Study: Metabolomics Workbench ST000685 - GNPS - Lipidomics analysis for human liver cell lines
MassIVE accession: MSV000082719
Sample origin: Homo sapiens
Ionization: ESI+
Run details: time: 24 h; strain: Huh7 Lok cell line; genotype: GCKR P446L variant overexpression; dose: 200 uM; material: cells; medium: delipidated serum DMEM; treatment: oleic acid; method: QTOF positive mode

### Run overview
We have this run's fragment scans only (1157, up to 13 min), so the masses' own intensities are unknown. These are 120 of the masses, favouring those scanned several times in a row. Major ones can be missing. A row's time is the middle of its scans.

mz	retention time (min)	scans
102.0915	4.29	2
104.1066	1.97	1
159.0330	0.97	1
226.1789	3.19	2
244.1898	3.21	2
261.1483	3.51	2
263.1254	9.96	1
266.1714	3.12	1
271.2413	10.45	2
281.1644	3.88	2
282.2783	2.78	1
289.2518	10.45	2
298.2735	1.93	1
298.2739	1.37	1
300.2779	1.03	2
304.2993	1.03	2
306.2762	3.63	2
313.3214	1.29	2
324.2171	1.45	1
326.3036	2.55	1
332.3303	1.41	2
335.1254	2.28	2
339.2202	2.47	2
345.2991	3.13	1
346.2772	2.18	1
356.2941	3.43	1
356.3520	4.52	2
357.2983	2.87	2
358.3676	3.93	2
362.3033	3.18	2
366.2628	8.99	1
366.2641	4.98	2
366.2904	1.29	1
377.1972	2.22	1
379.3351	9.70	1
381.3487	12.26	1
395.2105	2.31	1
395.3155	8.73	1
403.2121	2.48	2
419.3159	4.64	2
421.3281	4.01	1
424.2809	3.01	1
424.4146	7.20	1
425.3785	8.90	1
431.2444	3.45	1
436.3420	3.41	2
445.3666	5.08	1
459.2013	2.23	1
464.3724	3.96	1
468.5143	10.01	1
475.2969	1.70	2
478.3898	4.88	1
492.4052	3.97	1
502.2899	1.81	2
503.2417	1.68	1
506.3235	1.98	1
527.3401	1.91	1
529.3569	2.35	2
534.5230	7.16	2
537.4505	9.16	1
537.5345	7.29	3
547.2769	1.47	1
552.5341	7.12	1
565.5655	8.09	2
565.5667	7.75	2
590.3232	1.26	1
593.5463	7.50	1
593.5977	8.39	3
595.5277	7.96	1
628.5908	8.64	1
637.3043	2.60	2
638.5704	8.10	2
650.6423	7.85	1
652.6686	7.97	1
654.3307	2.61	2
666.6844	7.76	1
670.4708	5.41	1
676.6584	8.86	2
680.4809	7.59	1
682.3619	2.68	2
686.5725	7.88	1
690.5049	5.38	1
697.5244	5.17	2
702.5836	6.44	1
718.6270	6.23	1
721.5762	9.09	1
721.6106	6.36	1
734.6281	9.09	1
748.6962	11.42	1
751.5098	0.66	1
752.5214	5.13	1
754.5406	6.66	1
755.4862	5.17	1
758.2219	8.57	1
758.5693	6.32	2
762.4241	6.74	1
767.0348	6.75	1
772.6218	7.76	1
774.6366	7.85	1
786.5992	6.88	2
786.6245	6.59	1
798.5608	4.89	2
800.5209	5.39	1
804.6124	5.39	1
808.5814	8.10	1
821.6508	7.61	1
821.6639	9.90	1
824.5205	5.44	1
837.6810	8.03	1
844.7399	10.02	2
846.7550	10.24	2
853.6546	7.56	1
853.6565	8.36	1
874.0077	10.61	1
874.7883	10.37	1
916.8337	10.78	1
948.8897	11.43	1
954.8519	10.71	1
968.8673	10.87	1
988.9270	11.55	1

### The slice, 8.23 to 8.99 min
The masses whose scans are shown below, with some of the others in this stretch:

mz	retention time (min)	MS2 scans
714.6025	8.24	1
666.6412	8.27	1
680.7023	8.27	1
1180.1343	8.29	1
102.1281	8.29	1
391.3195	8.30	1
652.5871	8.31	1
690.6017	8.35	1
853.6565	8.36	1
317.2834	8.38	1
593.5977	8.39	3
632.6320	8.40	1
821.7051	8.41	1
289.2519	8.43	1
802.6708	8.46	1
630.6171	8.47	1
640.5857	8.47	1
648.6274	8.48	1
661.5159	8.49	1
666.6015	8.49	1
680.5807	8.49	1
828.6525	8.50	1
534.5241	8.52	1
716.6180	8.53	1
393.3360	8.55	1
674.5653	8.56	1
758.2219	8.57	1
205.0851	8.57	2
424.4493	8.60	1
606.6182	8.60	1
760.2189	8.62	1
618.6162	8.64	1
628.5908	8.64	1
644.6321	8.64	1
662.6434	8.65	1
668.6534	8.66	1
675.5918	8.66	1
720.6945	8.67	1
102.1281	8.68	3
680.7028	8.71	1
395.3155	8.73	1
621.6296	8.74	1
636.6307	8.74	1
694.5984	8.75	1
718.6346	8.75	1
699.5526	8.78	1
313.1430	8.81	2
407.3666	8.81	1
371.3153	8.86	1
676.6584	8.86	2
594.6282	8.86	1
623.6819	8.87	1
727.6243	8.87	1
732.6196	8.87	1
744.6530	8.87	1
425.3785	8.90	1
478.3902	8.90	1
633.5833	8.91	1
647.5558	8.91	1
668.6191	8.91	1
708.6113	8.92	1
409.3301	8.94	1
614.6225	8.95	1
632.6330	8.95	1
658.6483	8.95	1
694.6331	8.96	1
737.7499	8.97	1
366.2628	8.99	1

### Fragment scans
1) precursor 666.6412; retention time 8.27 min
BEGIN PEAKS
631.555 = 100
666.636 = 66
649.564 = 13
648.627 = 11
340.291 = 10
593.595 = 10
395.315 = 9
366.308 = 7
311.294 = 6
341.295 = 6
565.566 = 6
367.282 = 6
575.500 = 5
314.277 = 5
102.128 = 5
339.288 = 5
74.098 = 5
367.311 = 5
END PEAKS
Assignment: Ion formula C42H84NO4+; adduct and structure open. This scan alone may not settle the call.

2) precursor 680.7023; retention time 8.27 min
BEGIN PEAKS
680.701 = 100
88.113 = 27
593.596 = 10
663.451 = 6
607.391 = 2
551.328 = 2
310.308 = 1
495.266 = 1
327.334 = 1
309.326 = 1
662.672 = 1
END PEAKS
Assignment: Low-mass fragments fit 88.113 C5H14N+. Formula candidates: C48H90N+ 0.21.

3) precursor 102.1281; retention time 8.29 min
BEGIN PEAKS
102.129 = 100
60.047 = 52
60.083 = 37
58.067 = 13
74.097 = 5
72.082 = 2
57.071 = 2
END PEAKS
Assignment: Ion formula probably C6H16N+.

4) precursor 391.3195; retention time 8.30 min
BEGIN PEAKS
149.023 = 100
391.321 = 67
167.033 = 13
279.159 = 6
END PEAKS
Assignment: Ion formula probably C25H43O3+. This scan alone may not settle the call.

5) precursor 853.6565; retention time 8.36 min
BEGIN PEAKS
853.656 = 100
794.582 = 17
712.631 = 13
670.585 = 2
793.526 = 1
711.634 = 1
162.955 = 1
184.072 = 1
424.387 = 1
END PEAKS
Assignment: Precursor loses C3H9N to 794.582, C2H8NO4P to 712.631.

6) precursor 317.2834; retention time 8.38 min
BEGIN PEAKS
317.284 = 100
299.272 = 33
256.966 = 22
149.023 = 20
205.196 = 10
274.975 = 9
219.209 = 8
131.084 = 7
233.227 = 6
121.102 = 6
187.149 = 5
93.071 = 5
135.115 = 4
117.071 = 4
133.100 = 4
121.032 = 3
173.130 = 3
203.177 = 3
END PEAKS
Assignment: Ion formula probably C22H37O+.
Peak formulas, by exact mass: 117.071 C9H9+; 121.102 C9H13+; 131.084 C10H11+; 133.100 C10H13+; 187.149 C14H19+; 203.177 C15H23+; 219.209 C16H27+; 233.227 C17H29+; 299.272 C22H35+; 317.284 C22H37O+ precursor

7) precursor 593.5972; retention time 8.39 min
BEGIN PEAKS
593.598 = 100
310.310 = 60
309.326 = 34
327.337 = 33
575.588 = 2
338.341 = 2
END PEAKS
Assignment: [M+H]+ of C38H76N2O2; probably CCCCCCCCCCCCCCCCCC(=O)NCCNC(=O)CCCCCCCCCCCCCCCCC or a near isomer.
Peak formulas, by exact mass: 309.326 C20H41N2+; 310.310 C20H40NO+; 327.337 C20H43N2O+; 593.598 C38H77N2O2+ precursor

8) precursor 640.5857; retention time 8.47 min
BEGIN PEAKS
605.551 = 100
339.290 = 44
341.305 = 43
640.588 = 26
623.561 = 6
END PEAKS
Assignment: Lipid: DG 18:0_18:1 (C39H74O5, [M+NH4]+). Double-bond positions are not determined.
Peak formulas, by exact mass: 339.290 C21H39O3+; 341.305 C21H41O3+; 605.551 C39H73O4+; 623.561 C39H75O5+; 640.588 C39H78NO5+ precursor

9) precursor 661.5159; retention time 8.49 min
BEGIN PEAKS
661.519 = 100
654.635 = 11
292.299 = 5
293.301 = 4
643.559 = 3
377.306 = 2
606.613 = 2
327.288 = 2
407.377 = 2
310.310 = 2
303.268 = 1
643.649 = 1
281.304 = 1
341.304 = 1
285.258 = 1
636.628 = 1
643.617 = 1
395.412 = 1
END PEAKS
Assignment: Elutes with scan 8, and together they fit one molecule, C39H74O5, as [M+NH4]+ there and [M+K]+ here. That would make the ion C39H74KO5+.

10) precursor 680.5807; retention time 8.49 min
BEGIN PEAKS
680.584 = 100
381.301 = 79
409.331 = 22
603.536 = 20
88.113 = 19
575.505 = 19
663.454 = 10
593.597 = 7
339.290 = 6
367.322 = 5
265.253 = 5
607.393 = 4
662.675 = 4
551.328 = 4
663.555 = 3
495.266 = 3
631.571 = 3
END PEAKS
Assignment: Ion formula C41H78NO6+; adduct and structure open. Class: Glycerolipids. This scan alone may not settle the call.
Peak formulas, by exact mass: 265.253 C18H33O+; 339.290 C21H39O3+; 367.322 C23H43O3+; 381.301 C23H41O4+; 409.331 C25H45O4+; 603.536 C39H71O4+; 680.584 C41H78NO6+ precursor

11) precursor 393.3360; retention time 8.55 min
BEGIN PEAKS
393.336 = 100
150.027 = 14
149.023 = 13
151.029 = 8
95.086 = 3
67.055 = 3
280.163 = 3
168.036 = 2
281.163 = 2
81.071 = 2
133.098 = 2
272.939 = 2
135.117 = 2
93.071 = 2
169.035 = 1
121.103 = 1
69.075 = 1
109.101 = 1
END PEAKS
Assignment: Low-mass fragments fit 135.117 C10H15+, 95.086 C7H11+, 93.071 C7H9+, 67.055 C5H7+.

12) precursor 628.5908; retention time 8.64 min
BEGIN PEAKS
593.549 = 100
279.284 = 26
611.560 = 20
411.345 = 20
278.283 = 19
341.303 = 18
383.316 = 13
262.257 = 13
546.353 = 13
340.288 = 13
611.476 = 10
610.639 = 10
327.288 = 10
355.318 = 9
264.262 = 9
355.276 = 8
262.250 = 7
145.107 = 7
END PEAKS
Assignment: Ion formula probably C38H78NO5+.
Peak formulas, by exact mass: 262.250 C18H32N+; 278.283 C19H36N+; 327.288 C20H39O3+; 341.303 C21H41O3+; 355.318 C22H43O3+; 593.549 C38H73O4+; 611.560 C38H75O5+

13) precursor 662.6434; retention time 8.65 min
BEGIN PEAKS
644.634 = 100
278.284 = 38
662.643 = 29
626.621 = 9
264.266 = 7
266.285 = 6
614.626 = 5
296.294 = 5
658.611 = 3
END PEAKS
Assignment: A weak lead: Cer 43:2;O2, C43H83NO3, [M+H]+.
Peak formulas, by exact mass: 266.285 C18H36N+; 278.284 C19H36N+; 296.294 C19H38NO+; 614.626 C42H80NO+; 626.621 C43H80NO+; 644.634 C43H82NO2+; 662.643 C43H84NO3+ precursor

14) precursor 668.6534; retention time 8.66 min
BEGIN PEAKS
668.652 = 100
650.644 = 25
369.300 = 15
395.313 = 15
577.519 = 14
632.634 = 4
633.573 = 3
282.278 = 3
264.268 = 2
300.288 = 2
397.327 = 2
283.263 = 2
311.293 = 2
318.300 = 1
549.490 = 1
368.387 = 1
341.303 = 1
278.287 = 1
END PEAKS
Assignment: Ion C42H86NO4+, likely [M+H]+ of C42H85NO4; structure open.

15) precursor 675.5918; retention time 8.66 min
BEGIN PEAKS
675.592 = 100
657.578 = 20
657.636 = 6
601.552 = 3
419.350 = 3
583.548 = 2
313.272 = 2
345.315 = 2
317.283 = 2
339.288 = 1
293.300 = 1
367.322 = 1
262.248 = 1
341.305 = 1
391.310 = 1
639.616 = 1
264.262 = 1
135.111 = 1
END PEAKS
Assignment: Ion formula probably C43H79O5+.
Peak formulas, by exact mass: 313.272 C19H37O3+; 317.283 C22H37O+; 339.288 C21H39O3+; 341.305 C21H41O3+; 345.315 C24H41O+; 367.322 C23H43O3+; 419.350 C27H47O3+; 583.548 C40H71O2+; 601.552 C40H73O3+; 657.578 C43H77O4+; 675.592 C43H79O5+ precursor

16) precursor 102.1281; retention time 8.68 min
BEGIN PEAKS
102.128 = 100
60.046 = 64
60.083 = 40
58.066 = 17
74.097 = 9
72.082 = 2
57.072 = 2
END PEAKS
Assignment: Ion formula probably C6H16N+.

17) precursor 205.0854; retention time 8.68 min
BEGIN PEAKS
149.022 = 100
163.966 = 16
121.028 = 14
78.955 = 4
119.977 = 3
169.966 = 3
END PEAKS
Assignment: [M+H-H2O]+ of C12H14O4; probably Monobutyl phthalate, CCCCOC(=O)c1ccccc1C(=O)O or a near isomer.
Peak formulas, by exact mass: 121.028 C7H5O2+; 149.022 C8H5O3+
Candidates for C12H14O4 [M+H-H2O]+, with the chance of each: Monobutyl phthalate, CCCCOC(=O)c1ccccc1C(=O)O (0.39); none of these (0.61)

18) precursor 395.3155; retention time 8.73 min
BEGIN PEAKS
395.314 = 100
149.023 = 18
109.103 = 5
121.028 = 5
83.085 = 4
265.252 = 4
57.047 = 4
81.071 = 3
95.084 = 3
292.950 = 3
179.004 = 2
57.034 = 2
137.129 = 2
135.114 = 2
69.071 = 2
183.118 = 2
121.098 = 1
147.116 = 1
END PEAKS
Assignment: Ion formula C24H43O4+; adduct and structure open. This scan alone may not settle the call.

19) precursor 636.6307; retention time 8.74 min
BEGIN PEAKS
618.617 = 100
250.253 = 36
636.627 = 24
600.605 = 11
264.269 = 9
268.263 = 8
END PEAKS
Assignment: A weak lead: Cer 41:1;O2, C41H81NO3, [M+H]+.
Peak formulas, by exact mass: 250.253 C17H32N+; 264.269 C18H34N+; 268.263 C17H34NO+; 600.605 C41H78NO+; 618.617 C41H80NO2+; 636.627 C41H82NO3+ precursor

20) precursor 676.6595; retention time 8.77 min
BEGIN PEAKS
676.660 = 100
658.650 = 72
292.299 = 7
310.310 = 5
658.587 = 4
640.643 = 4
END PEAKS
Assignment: A weak lead: Cer 44:2;O2, C44H85NO3, [M+H]+.
Peak formulas, by exact mass: 292.299 C20H38N+; 310.310 C20H40NO+; 658.650 C44H84NO2+; 676.660 C44H86NO3+ precursor

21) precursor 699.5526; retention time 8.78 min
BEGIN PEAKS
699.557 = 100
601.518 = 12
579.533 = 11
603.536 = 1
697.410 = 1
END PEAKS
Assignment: Ion formula probably C42H76NaO6+.

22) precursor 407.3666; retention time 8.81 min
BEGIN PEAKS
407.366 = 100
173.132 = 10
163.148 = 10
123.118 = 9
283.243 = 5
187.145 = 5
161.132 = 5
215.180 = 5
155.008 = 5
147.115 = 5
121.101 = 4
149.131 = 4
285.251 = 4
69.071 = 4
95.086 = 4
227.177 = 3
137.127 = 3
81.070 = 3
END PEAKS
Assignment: Ion formula probably C30H47+.
Peak formulas, by exact mass: 81.070 C6H9+; 95.086 C7H11+; 121.101 C9H13+; 149.131 C11H17+; 161.132 C12H17+; 163.148 C12H19+; 173.132 C13H17+; 215.180 C16H23+; 283.243 C21H31+; 407.366 C30H47+ precursor

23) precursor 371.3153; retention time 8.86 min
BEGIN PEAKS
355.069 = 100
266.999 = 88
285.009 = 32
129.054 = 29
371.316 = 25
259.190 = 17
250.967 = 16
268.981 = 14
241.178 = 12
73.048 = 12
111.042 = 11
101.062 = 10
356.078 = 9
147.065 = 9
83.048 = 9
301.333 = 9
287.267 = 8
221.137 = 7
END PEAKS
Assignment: Ion formula C22H43O4+; adduct and structure open.

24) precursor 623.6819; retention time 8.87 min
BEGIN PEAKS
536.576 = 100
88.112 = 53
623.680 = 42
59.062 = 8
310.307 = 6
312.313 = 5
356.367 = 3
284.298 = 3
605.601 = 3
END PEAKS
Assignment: Low-mass fragments fit 88.112 C5H14N+. Formula candidates: C41H87N2O+ 0.28.

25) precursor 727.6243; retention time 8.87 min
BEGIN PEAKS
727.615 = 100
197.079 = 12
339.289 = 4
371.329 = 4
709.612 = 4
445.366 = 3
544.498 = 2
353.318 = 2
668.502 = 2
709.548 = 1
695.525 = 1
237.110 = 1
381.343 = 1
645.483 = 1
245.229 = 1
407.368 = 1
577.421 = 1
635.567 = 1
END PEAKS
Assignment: Ion formula probably C47H83O5+.
Peak formulas, by exact mass: 197.079 C10H13O4+; 237.110 C13H17O4+; 339.289 C21H39O3+; 353.318 C26H41+; 371.329 C26H43O+; 407.368 C30H47+; 445.366 C29H49O3+; 709.612 C47H81O4+; 727.615 C47H83O5+ precursor

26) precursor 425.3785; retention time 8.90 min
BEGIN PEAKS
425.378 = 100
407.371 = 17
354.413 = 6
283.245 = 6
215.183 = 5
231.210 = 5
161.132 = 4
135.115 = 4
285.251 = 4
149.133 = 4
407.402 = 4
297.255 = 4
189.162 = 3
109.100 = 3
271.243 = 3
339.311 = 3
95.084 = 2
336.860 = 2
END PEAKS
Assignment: Ion formula C30H49O+; adduct and structure open.

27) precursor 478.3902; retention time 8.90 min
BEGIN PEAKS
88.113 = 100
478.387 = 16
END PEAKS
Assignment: Ion formula probably C29H52NO4+. Class: Steroids and steroid derivatives.
Peak formulas, by exact mass: 88.113 C5H14N+; 478.387 C29H52NO4+ precursor

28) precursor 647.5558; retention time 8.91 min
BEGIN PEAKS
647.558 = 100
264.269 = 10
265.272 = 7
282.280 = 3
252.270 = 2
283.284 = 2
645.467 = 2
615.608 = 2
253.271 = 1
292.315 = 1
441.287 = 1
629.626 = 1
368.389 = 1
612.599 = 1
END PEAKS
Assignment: Ion formula C39H76NaO5+; adduct and structure open. This ion alone may not settle the call.

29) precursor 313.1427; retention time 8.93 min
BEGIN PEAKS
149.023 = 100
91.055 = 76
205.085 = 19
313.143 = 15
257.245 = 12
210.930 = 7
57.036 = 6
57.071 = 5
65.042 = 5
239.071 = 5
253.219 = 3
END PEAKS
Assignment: [M+H]+ of C19H20O4; probably Benzyl butyl phthalate, CCCCOC(=O)c1ccccc1C(=O)OCc1ccccc1 or a near isomer. Class: Benzene and substituted derivatives.
Peak formulas, by exact mass: 91.055 C7H7+; 149.023 C8H5O3+; 205.085 C12H13O3+; 239.071 C15H11O3+; 313.143 C19H21O4+ precursor
Candidates for C19H20O4 [M+H]+, with the chance of each: Benzyl butyl phthalate, CCCCOC(=O)c1ccccc1C(=O)OCc1ccccc1 (0.44); none of these (0.56)

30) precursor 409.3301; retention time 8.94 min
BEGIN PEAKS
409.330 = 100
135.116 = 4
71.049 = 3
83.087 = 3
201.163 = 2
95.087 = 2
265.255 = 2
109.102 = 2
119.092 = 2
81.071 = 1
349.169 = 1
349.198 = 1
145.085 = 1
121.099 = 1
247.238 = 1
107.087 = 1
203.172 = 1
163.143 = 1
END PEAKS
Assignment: Ion formula probably C25H45O4+.
Peak formulas, by exact mass: 71.049 C4H7O+; 95.087 C7H11+; 109.102 C8H13+; 135.116 C10H15+; 145.085 C7H13O3+; 201.163 C15H21+; 409.330 C25H45O4+ precursor

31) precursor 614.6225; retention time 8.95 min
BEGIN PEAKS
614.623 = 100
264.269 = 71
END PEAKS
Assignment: Ion formula probably C42H80NO+.
Peak formulas, by exact mass: 264.269 C18H34N+; 614.623 C42H80NO+ precursor

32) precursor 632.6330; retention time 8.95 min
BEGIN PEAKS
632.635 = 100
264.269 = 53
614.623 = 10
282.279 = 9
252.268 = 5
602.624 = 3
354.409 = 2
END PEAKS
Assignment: Cer 18:1;O2/24:0, C42H83NO3, [M+H-H2O]+; ceramide by its class-specific fragments.
Peak formulas, by exact mass: 252.268 C17H34N+; 264.269 C18H34N+; 282.279 C18H36NO+; 354.409 C24H52N+; 602.624 C41H80NO+; 614.623 C42H80NO+; 632.635 C42H82NO2+ precursor

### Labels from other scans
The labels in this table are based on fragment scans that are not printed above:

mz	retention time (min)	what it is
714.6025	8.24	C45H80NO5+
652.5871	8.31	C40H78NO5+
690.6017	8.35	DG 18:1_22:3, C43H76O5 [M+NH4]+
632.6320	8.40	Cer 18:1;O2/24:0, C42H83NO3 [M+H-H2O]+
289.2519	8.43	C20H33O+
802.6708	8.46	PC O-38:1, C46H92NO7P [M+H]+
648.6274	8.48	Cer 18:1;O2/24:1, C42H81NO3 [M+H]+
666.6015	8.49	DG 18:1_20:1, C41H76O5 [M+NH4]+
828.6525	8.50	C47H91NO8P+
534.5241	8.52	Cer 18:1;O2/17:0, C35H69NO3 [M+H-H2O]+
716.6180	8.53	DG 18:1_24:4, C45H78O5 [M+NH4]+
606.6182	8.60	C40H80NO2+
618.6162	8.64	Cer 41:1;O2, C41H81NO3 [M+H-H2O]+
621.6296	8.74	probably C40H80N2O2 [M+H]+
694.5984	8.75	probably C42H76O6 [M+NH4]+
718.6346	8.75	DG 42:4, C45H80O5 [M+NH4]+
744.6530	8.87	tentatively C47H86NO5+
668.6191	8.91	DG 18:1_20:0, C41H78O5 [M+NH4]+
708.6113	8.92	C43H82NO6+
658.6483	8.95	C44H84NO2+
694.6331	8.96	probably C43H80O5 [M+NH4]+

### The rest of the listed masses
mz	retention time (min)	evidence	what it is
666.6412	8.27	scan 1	probably C42H84NO4+
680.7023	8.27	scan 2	unlabelled
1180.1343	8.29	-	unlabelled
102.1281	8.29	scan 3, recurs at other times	tentatively C6H16N+ (perhaps background, or a peak's tail)
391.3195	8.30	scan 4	tentatively C25H43O3+
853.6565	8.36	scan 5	unlabelled
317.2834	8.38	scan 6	tentatively C22H37O+
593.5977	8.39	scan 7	likely CCCCCCCCCCCCCCCCCC(=O)NCCNC(=O)CCCCCCCCCCCCCCCCC or an isomer, C38H76N2O2 [M+H]+, usually a lab contaminant
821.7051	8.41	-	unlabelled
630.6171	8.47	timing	probably [M+H-H2O]+ of the molecule that gives 648.6274 (Cer 18:1;O2/24:1)
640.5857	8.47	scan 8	DG 18:0_18:1, C39H74O5 [M+NH4]+
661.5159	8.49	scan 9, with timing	probably [M+K]+ of the molecule that gives 640.5857 (DG 18:0_18:1)
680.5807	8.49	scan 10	probably C41H78NO6+
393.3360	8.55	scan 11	unlabelled
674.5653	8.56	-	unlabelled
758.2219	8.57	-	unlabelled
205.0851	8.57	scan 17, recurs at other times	likely Monobutyl phthalate or an isomer, C12H14O4 [M+H-H2O]+, usually a lab contaminant (perhaps background, or a peak's tail)
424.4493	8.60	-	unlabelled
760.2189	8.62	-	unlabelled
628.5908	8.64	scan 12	tentatively C38H78NO5+
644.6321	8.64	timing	probably [M+H-H2O]+ of the molecule that gives 662.6434 (tentatively Cer 43:2;O2)
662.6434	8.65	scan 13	tentatively Cer 43:2;O2, C43H83NO3 [M+H]+
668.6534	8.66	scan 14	probably C42H85NO4 [M+H]+
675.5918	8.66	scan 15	tentatively C43H79O5+
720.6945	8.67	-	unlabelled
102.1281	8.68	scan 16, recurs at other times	tentatively C6H16N+ (perhaps background, or a peak's tail)
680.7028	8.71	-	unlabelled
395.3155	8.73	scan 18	probably C24H43O4+
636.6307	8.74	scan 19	tentatively Cer 41:1;O2, C41H81NO3 [M+H]+
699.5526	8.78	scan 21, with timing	probably [M+Na]+ of the molecule that gives 694.5984 (C42H76O6)
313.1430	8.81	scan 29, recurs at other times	likely Benzyl butyl phthalate or an isomer, C19H20O4 [M+H]+, usually a lab contaminant (perhaps background, or a peak's tail)
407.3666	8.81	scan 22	tentatively C30H47+
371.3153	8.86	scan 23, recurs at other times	probably C22H43O4+ (perhaps background, or a peak's tail)
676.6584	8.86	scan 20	tentatively Cer 44:2;O2, C44H85NO3 [M+H]+
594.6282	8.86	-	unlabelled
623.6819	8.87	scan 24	unlabelled
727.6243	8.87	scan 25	tentatively C47H83O5+
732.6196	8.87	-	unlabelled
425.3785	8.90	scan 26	probably C30H49O+
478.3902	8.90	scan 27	tentatively C29H52NO4+
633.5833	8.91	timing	probably [M+H-H2O]+ of the molecule that gives 668.6191 (DG 18:1_20:0)
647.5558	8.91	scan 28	probably C39H76NaO5+
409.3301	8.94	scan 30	tentatively C25H45O4+
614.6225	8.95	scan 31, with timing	probably [M+H-2H2O]+ of the molecule that gives 632.6330 (Cer 18:1;O2/24:0)
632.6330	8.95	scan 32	Cer 18:1;O2/24:0, C42H83NO3 [M+H-H2O]+
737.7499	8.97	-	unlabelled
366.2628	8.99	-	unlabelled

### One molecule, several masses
- At 8.47 min, 2 masses probably come from one molecule, DG 18:0_18:1 (C39H74O5): 640.5857 [M+NH4]+ and 661.5159 [M+K]+.
- At 8.48 min, 2 masses probably come from one molecule, Cer 18:1;O2/24:1 (C42H81NO3): 648.6274 [M+H]+ and 630.6171 [M+H-H2O]+.
- At 8.65 min, 2 masses probably come from one molecule, tentatively Cer 43:2;O2 (C43H83NO3): 662.6434 [M+H]+ and 644.6321 [M+H-H2O]+.
- At 8.75 min, 2 masses probably come from one molecule, C42H76O6: 694.5984 [M+NH4]+ and 699.5526 [M+Na]+.
- At 8.91 min, 2 masses probably come from one molecule, DG 18:1_20:0 (C41H78O5): 668.6191 [M+NH4]+ and 633.5833 [M+H-H2O]+.
- At 8.95 min, 2 masses probably come from one molecule, Cer 18:1;O2/24:0 (C42H83NO3): 632.6330 [M+H-H2O]+ and 614.6225 [M+H-2H2O]+.